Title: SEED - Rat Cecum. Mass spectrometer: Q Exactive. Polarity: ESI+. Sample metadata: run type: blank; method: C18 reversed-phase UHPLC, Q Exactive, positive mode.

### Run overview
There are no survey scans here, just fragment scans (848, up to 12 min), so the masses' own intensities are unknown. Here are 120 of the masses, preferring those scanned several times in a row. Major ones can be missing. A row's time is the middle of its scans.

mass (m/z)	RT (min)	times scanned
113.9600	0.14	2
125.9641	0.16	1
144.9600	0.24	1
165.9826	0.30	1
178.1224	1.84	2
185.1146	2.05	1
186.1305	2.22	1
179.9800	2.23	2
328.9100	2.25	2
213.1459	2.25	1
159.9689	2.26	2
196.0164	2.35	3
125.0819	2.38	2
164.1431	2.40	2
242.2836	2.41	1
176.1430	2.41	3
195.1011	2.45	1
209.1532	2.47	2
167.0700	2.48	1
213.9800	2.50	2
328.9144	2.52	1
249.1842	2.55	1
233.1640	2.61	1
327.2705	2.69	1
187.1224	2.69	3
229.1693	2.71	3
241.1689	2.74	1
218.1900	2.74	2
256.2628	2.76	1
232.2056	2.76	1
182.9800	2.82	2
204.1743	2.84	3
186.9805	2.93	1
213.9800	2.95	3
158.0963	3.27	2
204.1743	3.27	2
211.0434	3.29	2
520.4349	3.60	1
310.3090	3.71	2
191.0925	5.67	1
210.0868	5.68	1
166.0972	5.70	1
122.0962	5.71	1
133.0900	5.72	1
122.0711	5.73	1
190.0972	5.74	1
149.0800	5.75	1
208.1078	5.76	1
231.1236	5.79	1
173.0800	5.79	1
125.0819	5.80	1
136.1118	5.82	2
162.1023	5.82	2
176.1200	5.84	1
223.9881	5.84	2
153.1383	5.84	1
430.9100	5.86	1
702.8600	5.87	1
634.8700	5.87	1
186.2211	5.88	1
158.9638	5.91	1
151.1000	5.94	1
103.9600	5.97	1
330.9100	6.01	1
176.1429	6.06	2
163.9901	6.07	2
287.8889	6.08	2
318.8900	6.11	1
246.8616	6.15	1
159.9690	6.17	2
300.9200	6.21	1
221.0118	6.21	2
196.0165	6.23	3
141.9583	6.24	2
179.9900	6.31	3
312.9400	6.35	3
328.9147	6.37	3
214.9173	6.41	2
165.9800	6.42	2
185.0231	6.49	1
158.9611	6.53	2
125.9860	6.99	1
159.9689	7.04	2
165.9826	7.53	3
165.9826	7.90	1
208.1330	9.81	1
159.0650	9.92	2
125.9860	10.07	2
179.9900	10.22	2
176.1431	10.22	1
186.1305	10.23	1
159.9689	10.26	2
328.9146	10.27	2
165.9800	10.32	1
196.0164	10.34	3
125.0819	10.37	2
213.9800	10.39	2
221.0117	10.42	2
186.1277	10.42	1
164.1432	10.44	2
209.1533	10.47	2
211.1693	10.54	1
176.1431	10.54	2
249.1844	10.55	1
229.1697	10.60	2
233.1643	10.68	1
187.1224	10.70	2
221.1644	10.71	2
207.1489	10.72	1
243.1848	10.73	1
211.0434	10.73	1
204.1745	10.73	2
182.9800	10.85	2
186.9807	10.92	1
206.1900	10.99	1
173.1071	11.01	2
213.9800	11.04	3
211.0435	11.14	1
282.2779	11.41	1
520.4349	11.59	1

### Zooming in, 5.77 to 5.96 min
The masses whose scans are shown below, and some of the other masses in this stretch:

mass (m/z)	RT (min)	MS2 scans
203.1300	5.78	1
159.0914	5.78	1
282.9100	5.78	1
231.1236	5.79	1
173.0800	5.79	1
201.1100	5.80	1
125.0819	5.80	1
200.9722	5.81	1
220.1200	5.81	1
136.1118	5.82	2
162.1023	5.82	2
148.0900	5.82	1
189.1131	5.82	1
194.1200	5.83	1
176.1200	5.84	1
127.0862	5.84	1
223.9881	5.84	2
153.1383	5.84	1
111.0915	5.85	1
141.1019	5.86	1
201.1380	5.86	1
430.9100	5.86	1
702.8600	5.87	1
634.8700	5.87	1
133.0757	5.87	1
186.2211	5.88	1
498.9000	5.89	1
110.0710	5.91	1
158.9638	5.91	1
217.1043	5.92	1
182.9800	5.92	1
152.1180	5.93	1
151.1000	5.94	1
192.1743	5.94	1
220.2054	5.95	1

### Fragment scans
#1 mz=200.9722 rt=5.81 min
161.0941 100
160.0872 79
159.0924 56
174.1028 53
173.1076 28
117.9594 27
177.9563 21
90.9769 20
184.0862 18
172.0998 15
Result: Reads as inorganic or metal-containing ion. This scan alone may not settle the call.

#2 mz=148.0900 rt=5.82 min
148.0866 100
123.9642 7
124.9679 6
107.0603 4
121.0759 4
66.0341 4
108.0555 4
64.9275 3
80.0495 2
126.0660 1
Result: No formula scored well. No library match.

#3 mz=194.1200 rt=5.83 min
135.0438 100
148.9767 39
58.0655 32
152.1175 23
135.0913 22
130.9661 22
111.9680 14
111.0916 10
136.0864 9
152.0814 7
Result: No formula scored well. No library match.

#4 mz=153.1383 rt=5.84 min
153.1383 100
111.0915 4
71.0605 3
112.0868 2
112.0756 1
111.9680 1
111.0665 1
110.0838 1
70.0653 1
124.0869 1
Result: Tentative composition C9H17N2+.
Assigned peaks:
m/z 153.1383 C9H17N2+ precursor
m/z 111.0915 C6H11N2+ loss of C3H6
m/z 71.0605 C3H7N2+ loss of C6H10
m/z 70.0653 C4H8N+ loss of C5H9N

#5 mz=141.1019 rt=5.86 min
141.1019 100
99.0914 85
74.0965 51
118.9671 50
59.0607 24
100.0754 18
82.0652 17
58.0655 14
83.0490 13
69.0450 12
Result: Likely formula C7H12N2O ([M+H]+, ion C7H13N2O+).
Assigned peaks:
m/z 141.1019 C7H13N2O+ precursor
m/z 100.0754 C5H10NO+ loss of C2H3N
m/z 99.0914 C5H11N2+ loss of C2H2O
m/z 83.0490 C5H7O+ loss of C2H6N2
m/z 82.0652 C5H8N+ loss of C2H5NO
m/z 74.0965 C4H12N+ loss of C3HNO
m/z 69.0450 C3H5N2+ loss of C4H8O
m/z 59.0607 C2H7N2+ loss of C5H6O
m/z 58.0655 C3H8N+ loss of C4H5NO

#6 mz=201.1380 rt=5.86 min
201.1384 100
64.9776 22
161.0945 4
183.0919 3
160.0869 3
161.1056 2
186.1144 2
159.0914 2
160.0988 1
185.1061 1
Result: Tentative composition C13H17N2+. This scan alone may not settle the call.

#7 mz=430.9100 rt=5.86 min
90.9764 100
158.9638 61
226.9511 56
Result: Reads as salt cluster ion.

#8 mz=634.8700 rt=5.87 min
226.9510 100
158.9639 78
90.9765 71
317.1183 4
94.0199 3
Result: Reads as inorganic or metal-containing ion.

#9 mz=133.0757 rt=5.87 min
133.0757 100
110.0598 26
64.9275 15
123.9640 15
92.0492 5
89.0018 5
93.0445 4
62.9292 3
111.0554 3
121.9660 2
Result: Tentative composition C8H9N2+. This spectrum alone may not be enough to confirm it.

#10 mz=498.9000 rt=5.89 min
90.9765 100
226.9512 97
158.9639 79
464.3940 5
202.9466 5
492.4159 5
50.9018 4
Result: Reads as salt cluster ion.

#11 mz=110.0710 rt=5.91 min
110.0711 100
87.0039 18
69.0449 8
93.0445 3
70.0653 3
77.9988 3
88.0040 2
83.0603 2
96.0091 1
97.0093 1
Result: Tentative composition C5H8N3+.

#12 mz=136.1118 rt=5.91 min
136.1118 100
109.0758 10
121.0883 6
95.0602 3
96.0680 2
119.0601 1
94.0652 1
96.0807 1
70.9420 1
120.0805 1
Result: Ion formula C9H14N+; adduct and structure open.

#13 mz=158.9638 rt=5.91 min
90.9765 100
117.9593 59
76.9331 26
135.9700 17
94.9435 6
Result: Reads as salt cluster ion.

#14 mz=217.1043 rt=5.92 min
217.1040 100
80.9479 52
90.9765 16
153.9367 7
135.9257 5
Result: Reads as inorganic or metal-containing ion.

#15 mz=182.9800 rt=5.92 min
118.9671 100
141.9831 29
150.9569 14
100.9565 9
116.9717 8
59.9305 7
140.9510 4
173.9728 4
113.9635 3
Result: Reads as inorganic or metal-containing ion.

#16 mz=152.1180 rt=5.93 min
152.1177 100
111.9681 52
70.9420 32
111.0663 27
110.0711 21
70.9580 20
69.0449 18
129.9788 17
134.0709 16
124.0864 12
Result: Tentative composition C8H14N3+.

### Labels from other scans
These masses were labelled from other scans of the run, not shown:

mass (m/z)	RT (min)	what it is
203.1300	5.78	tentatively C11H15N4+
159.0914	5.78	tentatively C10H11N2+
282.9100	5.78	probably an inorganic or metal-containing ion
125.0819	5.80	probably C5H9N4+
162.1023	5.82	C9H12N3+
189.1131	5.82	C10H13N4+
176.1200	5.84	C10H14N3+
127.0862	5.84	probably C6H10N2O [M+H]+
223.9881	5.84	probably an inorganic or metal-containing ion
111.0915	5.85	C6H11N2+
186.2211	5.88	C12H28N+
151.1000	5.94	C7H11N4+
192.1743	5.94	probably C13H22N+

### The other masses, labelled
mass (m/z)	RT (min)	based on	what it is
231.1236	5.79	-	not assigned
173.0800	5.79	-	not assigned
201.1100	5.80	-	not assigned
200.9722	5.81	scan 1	probably an inorganic or metal-containing ion
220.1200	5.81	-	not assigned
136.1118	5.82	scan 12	probably C9H14N+
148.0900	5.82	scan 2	not assigned
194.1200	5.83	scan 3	not assigned
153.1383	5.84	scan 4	tentatively C9H17N2+
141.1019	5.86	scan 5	probably C7H12N2O [M+H]+
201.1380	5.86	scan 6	tentatively C13H17N2+
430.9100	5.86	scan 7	probably a salt cluster ion
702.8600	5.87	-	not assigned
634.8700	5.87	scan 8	probably an inorganic or metal-containing ion
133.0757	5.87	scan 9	tentatively C8H9N2+
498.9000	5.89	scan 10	probably a salt cluster ion
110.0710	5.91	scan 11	tentatively C5H8N3+
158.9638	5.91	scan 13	probably a salt cluster ion
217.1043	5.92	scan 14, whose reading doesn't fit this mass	not assigned
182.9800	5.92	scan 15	probably an inorganic or metal-containing ion
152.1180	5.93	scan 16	tentatively C8H14N3+
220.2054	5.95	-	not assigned